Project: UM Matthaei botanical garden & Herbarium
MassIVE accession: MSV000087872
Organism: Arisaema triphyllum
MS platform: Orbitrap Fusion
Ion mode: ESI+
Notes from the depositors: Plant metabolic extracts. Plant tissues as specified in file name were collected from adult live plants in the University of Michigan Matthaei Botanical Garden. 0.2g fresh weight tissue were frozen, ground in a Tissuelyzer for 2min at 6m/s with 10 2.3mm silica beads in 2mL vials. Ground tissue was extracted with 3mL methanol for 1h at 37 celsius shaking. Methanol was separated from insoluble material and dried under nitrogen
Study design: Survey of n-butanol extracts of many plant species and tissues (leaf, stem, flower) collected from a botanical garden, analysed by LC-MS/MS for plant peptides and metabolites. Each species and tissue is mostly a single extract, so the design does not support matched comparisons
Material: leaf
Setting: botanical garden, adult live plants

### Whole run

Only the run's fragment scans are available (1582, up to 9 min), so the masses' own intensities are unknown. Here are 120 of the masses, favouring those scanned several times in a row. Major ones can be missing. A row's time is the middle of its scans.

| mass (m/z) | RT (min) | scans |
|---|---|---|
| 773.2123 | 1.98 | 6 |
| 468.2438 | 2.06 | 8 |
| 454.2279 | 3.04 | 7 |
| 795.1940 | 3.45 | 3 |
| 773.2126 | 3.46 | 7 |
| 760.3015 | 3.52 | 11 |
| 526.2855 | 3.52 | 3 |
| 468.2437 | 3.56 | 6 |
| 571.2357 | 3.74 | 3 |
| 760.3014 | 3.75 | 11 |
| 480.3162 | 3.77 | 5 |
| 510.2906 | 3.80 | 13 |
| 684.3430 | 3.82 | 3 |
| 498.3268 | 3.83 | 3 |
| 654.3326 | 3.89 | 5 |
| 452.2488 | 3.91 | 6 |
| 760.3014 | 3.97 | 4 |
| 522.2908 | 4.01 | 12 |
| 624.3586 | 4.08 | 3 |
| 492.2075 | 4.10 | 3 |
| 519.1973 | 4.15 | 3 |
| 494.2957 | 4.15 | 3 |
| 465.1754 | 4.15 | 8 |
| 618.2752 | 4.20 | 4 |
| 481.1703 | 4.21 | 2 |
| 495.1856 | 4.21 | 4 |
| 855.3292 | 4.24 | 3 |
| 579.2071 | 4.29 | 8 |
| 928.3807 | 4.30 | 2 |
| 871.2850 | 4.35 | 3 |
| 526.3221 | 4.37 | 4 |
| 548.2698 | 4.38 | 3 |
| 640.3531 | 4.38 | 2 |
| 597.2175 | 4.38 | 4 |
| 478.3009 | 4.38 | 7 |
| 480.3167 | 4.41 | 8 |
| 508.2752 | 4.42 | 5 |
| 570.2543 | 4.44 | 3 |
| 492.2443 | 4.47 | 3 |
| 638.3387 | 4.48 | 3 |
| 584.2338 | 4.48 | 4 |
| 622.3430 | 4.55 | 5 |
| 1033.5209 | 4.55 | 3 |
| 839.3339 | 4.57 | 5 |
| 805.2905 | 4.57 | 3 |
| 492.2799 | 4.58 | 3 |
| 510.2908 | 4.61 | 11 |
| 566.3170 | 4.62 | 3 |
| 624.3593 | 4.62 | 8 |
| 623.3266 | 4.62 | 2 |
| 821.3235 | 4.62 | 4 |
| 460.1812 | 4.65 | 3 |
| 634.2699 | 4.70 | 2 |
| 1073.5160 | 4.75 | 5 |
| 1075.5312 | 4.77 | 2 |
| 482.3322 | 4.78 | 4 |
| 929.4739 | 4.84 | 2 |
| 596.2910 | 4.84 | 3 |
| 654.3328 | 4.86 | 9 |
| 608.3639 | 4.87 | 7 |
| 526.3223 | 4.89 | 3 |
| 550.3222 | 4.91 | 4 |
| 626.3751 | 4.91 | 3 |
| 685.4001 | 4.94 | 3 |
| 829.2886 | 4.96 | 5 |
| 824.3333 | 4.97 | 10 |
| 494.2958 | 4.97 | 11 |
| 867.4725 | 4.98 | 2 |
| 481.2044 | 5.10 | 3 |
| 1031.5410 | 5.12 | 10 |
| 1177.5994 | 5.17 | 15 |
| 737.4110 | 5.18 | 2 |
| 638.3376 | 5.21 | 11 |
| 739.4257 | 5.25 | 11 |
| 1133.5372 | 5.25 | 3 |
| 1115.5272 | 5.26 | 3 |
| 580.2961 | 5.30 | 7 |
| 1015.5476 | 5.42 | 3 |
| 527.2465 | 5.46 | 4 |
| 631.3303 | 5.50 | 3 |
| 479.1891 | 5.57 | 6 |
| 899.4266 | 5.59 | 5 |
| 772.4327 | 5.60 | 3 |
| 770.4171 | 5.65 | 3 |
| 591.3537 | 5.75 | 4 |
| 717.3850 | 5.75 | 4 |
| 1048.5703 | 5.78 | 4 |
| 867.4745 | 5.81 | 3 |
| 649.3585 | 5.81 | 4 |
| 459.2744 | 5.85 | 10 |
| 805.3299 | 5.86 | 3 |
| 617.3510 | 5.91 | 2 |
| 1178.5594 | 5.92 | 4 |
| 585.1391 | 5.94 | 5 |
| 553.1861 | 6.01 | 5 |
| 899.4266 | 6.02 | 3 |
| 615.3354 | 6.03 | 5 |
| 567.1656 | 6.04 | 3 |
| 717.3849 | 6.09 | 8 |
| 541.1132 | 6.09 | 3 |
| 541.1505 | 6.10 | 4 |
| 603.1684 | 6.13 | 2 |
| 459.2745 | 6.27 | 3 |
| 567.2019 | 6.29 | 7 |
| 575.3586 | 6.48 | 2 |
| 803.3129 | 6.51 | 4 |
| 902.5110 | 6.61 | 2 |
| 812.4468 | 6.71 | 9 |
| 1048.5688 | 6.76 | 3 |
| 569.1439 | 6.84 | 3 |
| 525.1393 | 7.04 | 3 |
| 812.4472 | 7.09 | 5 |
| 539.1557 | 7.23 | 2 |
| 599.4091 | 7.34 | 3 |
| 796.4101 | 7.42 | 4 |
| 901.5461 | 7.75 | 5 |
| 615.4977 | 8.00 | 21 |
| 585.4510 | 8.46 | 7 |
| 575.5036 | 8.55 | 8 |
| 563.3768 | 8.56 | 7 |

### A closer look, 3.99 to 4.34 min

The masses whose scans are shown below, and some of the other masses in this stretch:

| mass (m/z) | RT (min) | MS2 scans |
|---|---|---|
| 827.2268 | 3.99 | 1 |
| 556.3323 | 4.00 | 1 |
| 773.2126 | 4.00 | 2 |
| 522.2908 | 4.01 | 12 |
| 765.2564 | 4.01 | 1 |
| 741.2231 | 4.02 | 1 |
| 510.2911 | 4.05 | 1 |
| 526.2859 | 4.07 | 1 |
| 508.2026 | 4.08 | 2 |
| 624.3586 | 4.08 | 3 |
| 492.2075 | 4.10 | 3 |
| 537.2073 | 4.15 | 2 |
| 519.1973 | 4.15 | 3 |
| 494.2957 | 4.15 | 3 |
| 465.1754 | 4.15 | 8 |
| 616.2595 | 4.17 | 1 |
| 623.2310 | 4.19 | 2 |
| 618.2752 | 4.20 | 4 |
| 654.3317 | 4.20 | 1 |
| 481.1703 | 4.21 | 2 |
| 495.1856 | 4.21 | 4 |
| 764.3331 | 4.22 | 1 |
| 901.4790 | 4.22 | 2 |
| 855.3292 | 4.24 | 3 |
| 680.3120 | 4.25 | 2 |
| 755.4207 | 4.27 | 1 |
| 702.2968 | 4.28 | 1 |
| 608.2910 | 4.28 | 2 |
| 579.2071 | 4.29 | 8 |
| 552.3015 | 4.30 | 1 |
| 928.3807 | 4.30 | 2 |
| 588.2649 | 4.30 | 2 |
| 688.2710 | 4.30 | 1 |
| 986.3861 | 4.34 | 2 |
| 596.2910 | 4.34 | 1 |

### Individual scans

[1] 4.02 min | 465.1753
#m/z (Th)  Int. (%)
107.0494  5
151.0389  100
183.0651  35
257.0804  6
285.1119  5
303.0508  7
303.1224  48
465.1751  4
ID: Ion formula probably C23H29O10+.
Annotated peaks: 107.0494 C7H7O+ | 151.0389 C8H7O3+ | 183.0651 C9H11O4+ | 257.0804 C15H13O4+ | 285.1119 C17H17O4+ | 303.0508 C15H11O7+ | 303.1224 C17H19O5+ | 465.1751 C23H29O10+ precursor

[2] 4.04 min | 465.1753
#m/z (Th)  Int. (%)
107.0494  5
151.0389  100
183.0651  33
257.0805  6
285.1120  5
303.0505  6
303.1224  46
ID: Ion formula probably C23H29O10+.
Annotated peaks: 107.0494 C7H7O+ | 151.0389 C8H7O3+ | 183.0651 C9H11O4+ | 257.0805 C15H13O4+ | 285.1120 C17H17O4+ | 303.0505 C15H11O7+ | 303.1224 C17H19O5+

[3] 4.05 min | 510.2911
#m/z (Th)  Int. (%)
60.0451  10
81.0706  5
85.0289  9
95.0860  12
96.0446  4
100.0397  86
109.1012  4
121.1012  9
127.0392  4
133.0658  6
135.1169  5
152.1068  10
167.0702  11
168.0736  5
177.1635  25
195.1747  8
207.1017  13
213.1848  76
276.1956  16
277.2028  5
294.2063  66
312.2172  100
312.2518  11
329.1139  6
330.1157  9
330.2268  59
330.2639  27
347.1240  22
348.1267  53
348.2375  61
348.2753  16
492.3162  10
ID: Ion formula C23H44NO11+; adduct and structure open.
Annotated peaks: 60.0451 C2H6NO+ | 81.0706 C6H9+ | 85.0289 C4H5O2+ | 95.0860 C7H11+ | 96.0446 C5H6NO+ | 100.0397 C4H6NO2+ | 109.1012 C8H13+ | 121.1012 C9H13+ | 127.0392 C6H7O3+ | 133.0658 C9H9O+ | 135.1169 C10H15+ | 152.1068 C9H14NO+ | 167.0702 C9H11O3+ | 177.1635 C13H21+ | 195.1747 C13H23O+ | 207.1017 C12H15O3+ | 213.1848 C13H25O2+ | 276.1956 C17H26NO2+ | 312.2172 C17H30NO4+ | 330.2268 C17H32NO5+ | 330.2639 C18H36NO4+ | 348.2375 C17H34NO6+ | 348.2753 C18H38NO5+

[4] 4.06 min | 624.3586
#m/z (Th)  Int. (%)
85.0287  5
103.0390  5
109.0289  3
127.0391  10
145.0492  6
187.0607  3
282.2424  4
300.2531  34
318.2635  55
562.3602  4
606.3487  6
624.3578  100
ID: Ion formula C29H54NO13+; adduct and structure open. Likely class: Saccharolipids.
Annotated peaks: 85.0287 C4H5O2+ | 103.0390 C4H7O3+ | 109.0289 C6H5O2+ | 127.0391 C6H7O3+ | 145.0492 C6H9O4+ | 187.0607 C8H11O5+ | 282.2424 C17H32NO2+ | 300.2531 C17H34NO3+ | 318.2635 C17H36NO4+ | 562.3602 C28H52NO10+ (CH2O3 lost) | 606.3487 C29H52NO12+ (H2O lost) | 624.3578 C29H54NO13+ precursor

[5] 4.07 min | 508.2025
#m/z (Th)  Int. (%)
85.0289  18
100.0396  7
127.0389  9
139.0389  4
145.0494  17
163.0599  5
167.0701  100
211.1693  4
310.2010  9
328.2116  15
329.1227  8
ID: Ion formula C21H34NO13+; adduct and structure open. Likely class: Organooxygen compounds.
Annotated peaks: 85.0289 C4H5O2+ | 127.0389 C6H7O3+ | 139.0389 C7H7O3+ | 145.0494 C6H9O4+ | 163.0599 C6H11O5+ | 167.0701 C9H11O3+ | 211.1693 C13H23O2+ | 310.2010 C17H28NO4+ | 328.2116 C17H30NO5+ | 329.1227 C15H21O8+

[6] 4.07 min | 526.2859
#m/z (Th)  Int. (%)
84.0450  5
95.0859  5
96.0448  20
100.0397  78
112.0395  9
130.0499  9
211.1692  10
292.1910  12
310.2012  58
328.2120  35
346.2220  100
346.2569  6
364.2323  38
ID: Likely formula C23H43NO12 ([M+H]+, ion C23H44NO12+). Likely class: Fatty Acyls.
Annotated peaks: 84.0450 C4H6NO+ | 95.0859 C7H11+ | 96.0448 C5H6NO+ | 100.0397 C4H6NO2+ | 112.0395 C5H6NO2+ | 130.0499 C5H8NO3+ | 211.1692 C13H23O2+ | 328.2120 C17H30NO5+ | 346.2220 C17H32NO6+ | 364.2323 C17H34NO7+

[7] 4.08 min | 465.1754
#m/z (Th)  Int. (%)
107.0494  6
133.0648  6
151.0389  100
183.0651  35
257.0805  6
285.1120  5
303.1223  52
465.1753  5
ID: Ion formula probably C23H29O10+.
Annotated peaks: 107.0494 C7H7O+ | 133.0648 C9H9O+ | 151.0389 C8H7O3+ | 183.0651 C9H11O4+ | 257.0805 C15H13O4+ | 285.1120 C17H17O4+ | 303.1223 C17H19O5+ | 465.1753 C23H29O10+ precursor

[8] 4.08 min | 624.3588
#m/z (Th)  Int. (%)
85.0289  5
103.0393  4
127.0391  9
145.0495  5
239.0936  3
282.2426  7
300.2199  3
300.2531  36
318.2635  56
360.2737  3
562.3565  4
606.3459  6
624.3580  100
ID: Likely formula C29H53NO13 ([M+H]+, ion C29H54NO13+). Likely class: Saccharolipids.
Annotated peaks: 85.0289 C4H5O2+ | 103.0393 C4H7O3+ | 127.0391 C6H7O3+ | 145.0495 C6H9O4+ | 282.2426 C17H32NO2+ | 300.2531 C17H34NO3+ | 318.2635 C17H36NO4+ | 360.2737 C19H38NO5+ | 562.3565 C28H52NO10+ (CH2O3 lost) | 606.3459 C29H52NO12+ (H2O lost) | 624.3580 C29H54NO13+ precursor

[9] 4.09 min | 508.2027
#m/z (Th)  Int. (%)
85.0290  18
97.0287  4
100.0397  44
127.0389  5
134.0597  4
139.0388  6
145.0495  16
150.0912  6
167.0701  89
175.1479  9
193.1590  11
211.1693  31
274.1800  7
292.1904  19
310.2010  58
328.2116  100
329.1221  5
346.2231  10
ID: Ion formula probably C21H34NO13+.
Annotated peaks: 85.0290 C4H5O2+ | 97.0287 C5H5O2+ | 127.0389 C6H7O3+ | 139.0388 C7H7O3+ | 145.0495 C6H9O4+ | 150.0912 C9H12NO+ | 167.0701 C9H11O3+ | 175.1479 C13H19+ | 193.1590 C13H21O+ | 211.1693 C13H23O2+ | 274.1800 C17H24NO2+ | 292.1904 C17H26NO3+ | 310.2010 C17H28NO4+ | 328.2116 C17H30NO5+ | 329.1221 C15H21O8+ | 346.2231 C17H32NO6+

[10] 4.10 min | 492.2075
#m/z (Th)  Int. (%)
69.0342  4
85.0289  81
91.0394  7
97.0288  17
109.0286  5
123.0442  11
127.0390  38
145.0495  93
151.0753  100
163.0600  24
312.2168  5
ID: Likely C=CCc1ccc(OC2OC(COC3OC(CO)C(O)C(O)C3O)C(O)C(O)C2O)c(O)c1 or a close isomer (C21H30O12, [M+NH4]+).
Annotated peaks: 69.0342 C4H5O+ | 85.0289 C4H5O2+ | 91.0394 C3H7O3+ | 97.0288 C5H5O2+ | 109.0286 C6H5O2+ | 123.0442 C7H7O2+ | 127.0390 C6H7O3+ | 145.0495 C6H9O4+ | 151.0753 C9H11O2+ | 163.0600 C6H11O5+ | 312.2168 C17H30NO4+

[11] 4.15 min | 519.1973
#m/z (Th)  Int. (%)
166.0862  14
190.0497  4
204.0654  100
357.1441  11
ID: Ion formula probably C25H31N2O10+. Another ion of the same compound would help confirm this.
Annotated peaks: 166.0862 C9H12NO2+ | 190.0497 C10H8NO3+ | 204.0654 C11H10NO3+ | 357.1441 C19H21N2O5+

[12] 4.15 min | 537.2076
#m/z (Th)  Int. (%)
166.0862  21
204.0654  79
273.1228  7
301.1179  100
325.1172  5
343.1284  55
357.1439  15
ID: Likely formula C25H32N2O11 ([M+H]+, ion C25H33N2O11+).
Annotated peaks: 166.0862 C9H12NO2+ | 204.0654 C11H10NO3+ | 273.1228 C15H17N2O3+ | 301.1179 C16H17N2O4+ | 325.1172 C18H17N2O4+ | 343.1284 C18H19N2O5+ | 357.1439 C19H21N2O5+

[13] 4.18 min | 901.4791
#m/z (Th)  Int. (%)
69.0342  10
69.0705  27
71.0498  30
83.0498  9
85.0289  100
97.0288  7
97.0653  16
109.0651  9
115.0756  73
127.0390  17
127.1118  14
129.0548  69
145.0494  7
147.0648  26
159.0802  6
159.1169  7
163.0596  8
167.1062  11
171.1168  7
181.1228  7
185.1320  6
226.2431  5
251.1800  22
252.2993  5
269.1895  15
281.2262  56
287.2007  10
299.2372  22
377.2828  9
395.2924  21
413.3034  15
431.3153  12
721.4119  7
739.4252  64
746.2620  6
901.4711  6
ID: Likely formula C45H72O18 ([M+H]+, ion C45H73O18+). Likely class: Steroids and steroid derivatives.
Annotated peaks: 69.0342 C4H5O+ | 69.0705 C5H9+ | 71.0498 C4H7O+ | 83.0498 C5H7O+ | 85.0289 C4H5O2+ | 97.0288 C5H5O2+ | 97.0653 C6H9O+ | 109.0651 C7H9O+ | 115.0756 C6H11O2+ | 127.0390 C6H7O3+ | 127.1118 C8H15O+ | 129.0548 C6H9O3+ | 145.0494 C6H9O4+ | 147.0648 C6H11O4+ | 159.0802 C11H11O+ | 159.1169 C12H15+ | 163.0596 C6H11O5+ | 167.1062 C10H15O2+ | 171.1168 C13H15+ | 181.1228 C11H17O2+ | 185.1320 C14H17+ | 251.1800 C19H23+ | 269.1895 C19H25O+ | 281.2262 C21H29+ | 287.2007 C19H27O2+ | 299.2372 C21H31O+ | 377.2828 C27H37O+ | 413.3034 C27H41O3+ | 431.3153 C27H43O4+ | 739.4252 C39H63O13+ | 901.4711 C45H73O18+ precursor

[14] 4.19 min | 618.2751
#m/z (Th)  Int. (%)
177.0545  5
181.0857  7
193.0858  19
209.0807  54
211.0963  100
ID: Likely formula C28H40O14 ([M+NH4]+, ion C28H44NO14+). Likely class: Lignan glycosides.
Annotated peaks: 177.0545 C10H9O3+ | 181.0857 C10H13O3+ | 193.0858 C11H13O3+ | 209.0807 C11H13O4+ | 211.0963 C11H15O4+
Possible structures for C28H40O14 [M+NH4]+ (probability): COc1cc(C(OC2OC(CO)C(O)C(O)C2O)C(CO)Oc2c(OC)cc(CCCO)cc2OC)cc(OC)c1O (in silico) 0.06 | COc1cc(CCCO)cc(OC)c1OC(CO)C(O)c1cc(OC)c(OC2OC(CO)C(O)C(O)C2O)c(OC)c1 (in silico) 0.04 | COc1cc(C(O)C(COC2OC(CO)C(O)C(O)C2O)Oc2c(OC)cc(CCCO)cc2OC)cc(OC)c1O (in silico) 0.03 | something else 0.87

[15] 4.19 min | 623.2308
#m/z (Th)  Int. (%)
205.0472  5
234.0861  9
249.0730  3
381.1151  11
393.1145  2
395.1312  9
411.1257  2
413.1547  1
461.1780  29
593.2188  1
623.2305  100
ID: Appears at about the same time as scan 14, and together they fit one molecule, C28H40O14, as [M+NH4]+ there and [M+Na]+ here. That would make the ion C28H40NaO14+.
Annotated peaks: 205.0472 C9H10NaO4+ | 234.0861 C11H15NaO4+• | 249.0730 C11H14NaO5+ | 381.1151 C16H22NaO9+ | 393.1145 C17H22NaO9+ | 395.1312 C17H24NaO9+ | 411.1257 C17H24NaO10+ | 461.1780 C22H30NaO9+ | 593.2188 C27H38NaO13+ (CH2O lost) | 623.2305 C28H40NaO14+ precursor
Possible structures for C28H40O14 [M+Na]+ (probability): COc1cc(CCCO)cc(OC)c1OC(CO)C(O)c1cc(OC)c(OC2OC(CO)C(O)C(O)C2O)c(OC)c1 (in silico) 0.16 | something else 0.84

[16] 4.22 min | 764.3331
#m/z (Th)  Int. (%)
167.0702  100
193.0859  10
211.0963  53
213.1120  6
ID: Likely formula C34H50O18 ([M+NH4]+, ion C34H54NO18+).
Annotated peaks: 167.0702 C9H11O3+ | 193.0859 C11H13O3+ | 211.0963 C11H15O4+ | 213.1120 C11H17O4+

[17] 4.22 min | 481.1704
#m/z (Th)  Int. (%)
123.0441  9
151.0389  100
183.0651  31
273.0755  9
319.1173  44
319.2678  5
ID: Ion formula C23H29O11+; adduct and structure open.
Annotated peaks: 123.0441 C7H7O2+ | 151.0389 C8H7O3+ | 183.0651 C9H11O4+ | 273.0755 C15H13O5+ | 319.1173 C17H19O6+

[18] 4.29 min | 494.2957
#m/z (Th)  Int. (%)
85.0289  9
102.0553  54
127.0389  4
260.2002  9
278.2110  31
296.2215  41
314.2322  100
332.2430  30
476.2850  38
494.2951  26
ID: Likely formula C23H43NO10 ([M+H]+, ion C23H44NO10+). Likely class: Fatty Acyls.
Annotated peaks: 85.0289 C4H5O2+ | 102.0553 C4H8NO2+ | 127.0389 C6H7O3+ | 260.2002 C17H26NO+ | 296.2215 C17H30NO3+ | 314.2322 C17H32NO4+ | 332.2430 C17H34NO5+ | 476.2850 C23H42NO9+ (H2O lost) | 494.2951 C23H44NO10+ precursor
Possible structures for C23H43NO10 [M+H]+ (probability): O=C(CCCCCCCCC1NC(CO)C(O)C1O)CCCOC1OC(CO)C(O)C(O)C1O (in silico) 0.08 | O=C(CCCO)CCCCCCCCC1NC(CO)C(O)C1OC1OC(CO)C(O)C(O)C1O (in silico) 0.04 | something else 0.88

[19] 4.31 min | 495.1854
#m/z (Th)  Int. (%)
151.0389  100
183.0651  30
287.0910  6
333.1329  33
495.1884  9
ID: Ion formula C24H31O11+; adduct and structure open.
Annotated peaks: 151.0389 C8H7O3+ | 183.0651 C9H11O4+ | 287.0910 C16H15O5+ | 333.1329 C18H21O6+ | 495.1884 C24H31O11+ precursor

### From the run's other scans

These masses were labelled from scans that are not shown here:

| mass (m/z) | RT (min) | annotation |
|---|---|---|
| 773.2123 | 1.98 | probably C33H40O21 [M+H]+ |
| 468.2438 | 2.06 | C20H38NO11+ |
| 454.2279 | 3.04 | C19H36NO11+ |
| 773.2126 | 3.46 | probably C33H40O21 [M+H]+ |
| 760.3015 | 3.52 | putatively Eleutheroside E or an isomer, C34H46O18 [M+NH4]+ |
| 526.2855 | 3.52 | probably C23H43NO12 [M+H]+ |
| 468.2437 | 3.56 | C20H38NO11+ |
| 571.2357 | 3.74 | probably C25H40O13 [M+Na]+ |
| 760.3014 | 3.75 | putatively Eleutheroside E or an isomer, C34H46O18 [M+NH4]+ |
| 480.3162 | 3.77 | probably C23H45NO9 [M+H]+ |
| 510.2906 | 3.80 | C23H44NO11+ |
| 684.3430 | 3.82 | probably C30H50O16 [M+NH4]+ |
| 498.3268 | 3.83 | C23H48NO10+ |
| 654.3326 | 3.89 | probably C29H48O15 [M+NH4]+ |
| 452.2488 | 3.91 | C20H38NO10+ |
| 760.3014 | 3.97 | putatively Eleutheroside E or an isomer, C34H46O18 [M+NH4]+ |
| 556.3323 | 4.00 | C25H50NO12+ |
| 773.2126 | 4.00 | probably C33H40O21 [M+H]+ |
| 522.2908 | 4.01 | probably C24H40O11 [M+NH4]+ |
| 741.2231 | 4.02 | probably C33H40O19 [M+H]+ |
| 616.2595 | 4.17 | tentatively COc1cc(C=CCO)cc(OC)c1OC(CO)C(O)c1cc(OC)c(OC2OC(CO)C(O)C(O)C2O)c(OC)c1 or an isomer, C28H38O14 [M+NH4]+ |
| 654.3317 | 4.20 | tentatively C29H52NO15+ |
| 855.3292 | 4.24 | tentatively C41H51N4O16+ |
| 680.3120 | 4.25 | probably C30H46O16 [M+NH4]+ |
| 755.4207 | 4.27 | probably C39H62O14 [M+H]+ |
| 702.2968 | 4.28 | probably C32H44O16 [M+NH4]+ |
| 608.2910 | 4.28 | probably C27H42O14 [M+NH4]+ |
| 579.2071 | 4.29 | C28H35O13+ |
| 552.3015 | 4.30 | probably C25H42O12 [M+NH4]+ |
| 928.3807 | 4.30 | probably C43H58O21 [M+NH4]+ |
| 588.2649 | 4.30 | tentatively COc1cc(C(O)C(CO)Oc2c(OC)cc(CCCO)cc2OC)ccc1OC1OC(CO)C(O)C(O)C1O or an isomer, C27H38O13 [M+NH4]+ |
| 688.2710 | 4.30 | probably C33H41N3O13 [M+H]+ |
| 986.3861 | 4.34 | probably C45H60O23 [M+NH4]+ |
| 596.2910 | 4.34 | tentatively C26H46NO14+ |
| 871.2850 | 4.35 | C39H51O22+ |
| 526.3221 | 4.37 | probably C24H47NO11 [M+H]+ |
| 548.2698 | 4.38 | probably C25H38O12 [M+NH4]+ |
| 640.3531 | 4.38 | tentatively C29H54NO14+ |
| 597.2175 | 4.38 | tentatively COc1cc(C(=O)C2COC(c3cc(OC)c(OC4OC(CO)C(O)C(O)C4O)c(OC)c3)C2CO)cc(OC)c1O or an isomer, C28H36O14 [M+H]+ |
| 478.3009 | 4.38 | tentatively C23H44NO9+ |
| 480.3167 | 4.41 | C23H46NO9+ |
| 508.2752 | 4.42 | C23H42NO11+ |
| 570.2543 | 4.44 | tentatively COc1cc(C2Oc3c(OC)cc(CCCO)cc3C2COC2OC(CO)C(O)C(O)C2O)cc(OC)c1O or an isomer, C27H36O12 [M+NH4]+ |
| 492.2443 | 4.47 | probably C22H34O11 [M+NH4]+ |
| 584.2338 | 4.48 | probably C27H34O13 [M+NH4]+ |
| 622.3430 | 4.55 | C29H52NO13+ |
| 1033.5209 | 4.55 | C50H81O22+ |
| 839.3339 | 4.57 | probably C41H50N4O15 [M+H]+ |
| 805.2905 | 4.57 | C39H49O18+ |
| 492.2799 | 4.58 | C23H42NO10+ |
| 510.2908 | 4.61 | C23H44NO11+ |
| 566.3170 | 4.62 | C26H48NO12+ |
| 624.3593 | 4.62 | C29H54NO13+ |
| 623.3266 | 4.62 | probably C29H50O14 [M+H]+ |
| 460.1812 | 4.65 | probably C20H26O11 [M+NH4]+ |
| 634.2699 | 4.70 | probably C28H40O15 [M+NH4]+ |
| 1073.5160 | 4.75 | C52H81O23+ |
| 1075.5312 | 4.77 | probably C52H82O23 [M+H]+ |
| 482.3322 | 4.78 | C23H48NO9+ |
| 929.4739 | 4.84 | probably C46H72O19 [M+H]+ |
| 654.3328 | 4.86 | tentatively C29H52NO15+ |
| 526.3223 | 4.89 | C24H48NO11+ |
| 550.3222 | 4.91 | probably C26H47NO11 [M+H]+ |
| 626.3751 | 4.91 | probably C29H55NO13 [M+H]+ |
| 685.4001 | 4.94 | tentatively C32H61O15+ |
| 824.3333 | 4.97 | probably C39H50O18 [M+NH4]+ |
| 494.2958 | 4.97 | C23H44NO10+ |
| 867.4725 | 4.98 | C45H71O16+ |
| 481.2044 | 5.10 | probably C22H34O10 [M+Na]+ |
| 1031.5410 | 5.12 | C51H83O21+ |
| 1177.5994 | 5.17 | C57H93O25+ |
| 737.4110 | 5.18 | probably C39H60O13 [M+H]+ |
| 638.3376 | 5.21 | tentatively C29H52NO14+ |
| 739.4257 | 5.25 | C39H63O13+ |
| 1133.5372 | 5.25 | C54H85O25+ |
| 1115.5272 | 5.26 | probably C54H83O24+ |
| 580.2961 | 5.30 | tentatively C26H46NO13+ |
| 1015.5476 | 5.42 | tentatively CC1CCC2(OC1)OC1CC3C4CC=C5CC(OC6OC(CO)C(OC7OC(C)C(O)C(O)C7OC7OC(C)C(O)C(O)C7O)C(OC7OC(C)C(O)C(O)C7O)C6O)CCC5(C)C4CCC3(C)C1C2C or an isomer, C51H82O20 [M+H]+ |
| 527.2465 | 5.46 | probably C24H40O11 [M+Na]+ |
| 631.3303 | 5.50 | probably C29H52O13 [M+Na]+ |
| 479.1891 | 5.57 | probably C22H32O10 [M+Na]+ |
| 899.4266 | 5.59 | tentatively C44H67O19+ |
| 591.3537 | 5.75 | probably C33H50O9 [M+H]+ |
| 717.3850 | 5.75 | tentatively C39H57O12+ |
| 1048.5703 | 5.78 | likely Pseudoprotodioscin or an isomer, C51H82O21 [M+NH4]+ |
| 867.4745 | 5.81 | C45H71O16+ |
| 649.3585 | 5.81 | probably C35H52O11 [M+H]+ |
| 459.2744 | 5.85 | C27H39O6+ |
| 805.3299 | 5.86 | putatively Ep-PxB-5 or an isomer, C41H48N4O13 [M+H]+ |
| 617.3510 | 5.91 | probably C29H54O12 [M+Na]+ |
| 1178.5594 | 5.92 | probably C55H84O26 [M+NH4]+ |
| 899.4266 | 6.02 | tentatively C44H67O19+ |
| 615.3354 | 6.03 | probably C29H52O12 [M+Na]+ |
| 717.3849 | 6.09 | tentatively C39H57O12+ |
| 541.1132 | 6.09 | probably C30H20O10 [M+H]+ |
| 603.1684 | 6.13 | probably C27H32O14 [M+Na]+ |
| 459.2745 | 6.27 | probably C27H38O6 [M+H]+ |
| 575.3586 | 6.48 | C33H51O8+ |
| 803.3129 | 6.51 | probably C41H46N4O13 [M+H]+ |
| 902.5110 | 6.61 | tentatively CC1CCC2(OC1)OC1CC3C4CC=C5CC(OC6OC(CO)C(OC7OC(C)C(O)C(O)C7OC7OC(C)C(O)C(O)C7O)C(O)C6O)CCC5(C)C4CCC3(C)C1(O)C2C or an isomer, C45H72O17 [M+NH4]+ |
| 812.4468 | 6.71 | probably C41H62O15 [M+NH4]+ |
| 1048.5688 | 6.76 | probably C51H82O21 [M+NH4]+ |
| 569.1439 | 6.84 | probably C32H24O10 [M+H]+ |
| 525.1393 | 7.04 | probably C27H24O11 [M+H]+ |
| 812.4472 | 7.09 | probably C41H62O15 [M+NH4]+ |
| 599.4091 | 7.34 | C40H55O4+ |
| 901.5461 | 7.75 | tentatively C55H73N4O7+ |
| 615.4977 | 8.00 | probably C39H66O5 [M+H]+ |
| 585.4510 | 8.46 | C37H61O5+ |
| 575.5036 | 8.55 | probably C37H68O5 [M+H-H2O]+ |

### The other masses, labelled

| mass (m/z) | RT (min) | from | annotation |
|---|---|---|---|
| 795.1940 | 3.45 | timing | probably [M+Na]+ of the molecule that gives 773.2126 (C33H40O21) |
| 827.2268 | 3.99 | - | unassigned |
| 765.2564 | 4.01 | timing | probably [M+Na]+ of the molecule that gives 760.3014 (putatively Eleutheroside E or an isomer) |
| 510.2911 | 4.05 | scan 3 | C23H44NO11+ |
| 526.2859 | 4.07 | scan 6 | probably C23H43NO12 [M+H]+ |
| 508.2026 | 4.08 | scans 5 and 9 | C21H34NO13+ |
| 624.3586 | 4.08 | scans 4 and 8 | probably C29H53NO13 [M+H]+ |
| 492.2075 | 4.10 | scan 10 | likely C=CCc1ccc(OC2OC(COC3OC(CO)C(O)C(O)C3O)C(O)C(O)C2O)c(O)c1 or an isomer, C21H30O12 [M+NH4]+ |
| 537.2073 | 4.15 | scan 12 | probably C25H32N2O11 [M+H]+ |
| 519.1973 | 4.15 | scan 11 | tentatively C25H31N2O10+ |
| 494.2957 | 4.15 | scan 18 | probably C23H43NO10 [M+H]+ |
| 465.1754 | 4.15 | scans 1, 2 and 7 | tentatively C23H29O10+ |
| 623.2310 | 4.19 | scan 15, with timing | probably [M+Na]+ of the molecule that gives 618.2752 (C28H40O14) |
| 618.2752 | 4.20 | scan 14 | probably C28H40O14 [M+NH4]+ |
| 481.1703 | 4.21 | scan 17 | C23H29O11+ |
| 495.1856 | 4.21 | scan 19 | C24H31O11+ |
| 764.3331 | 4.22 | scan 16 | probably C34H50O18 [M+NH4]+ |
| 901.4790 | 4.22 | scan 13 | probably C45H72O18 [M+H]+ |
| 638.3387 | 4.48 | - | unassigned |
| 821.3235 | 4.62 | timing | probably [M+H-H2O]+ of the molecule that gives 839.3339 (C41H50N4O15) |
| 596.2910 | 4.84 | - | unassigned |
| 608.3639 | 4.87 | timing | probably [M+H-H2O]+ of the molecule that gives 626.3751 (C29H55NO13) |
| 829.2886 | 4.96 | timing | probably [M+Na]+ of the molecule that gives 824.3333 (C39H50O18) |
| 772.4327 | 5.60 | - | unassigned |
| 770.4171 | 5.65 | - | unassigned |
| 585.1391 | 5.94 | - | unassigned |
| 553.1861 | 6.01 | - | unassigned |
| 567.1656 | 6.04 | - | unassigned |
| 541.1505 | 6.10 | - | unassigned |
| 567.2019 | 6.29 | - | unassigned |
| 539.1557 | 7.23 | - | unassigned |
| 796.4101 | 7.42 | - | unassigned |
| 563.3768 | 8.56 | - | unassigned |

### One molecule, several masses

- At 3.46 min, 2 masses probably come from one molecule, C33H40O21: 773.2126 [M+H]+ and 795.1940 [M+Na]+.
- At 3.97 min, 2 masses probably come from one molecule, putatively Eleutheroside E or an isomer (C34H46O18): 760.3014 [M+NH4]+ and 765.2564 [M+Na]+.
- At 4.20 min, 2 masses probably come from one molecule, C28H40O14: 618.2752 [M+NH4]+ and 623.2310 [M+Na]+.
- At 4.57 min, 2 masses probably come from one molecule, C41H50N4O15: 839.3339 [M+H]+ and 821.3235 [M+H-H2O]+.
- At 4.91 min, 2 masses probably come from one molecule, C29H55NO13: 626.3751 [M+H]+ and 608.3639 [M+H-H2O]+.
- At 4.97 min, 2 masses probably come from one molecule, C39H50O18: 824.3333 [M+NH4]+ and 829.2886 [M+Na]+.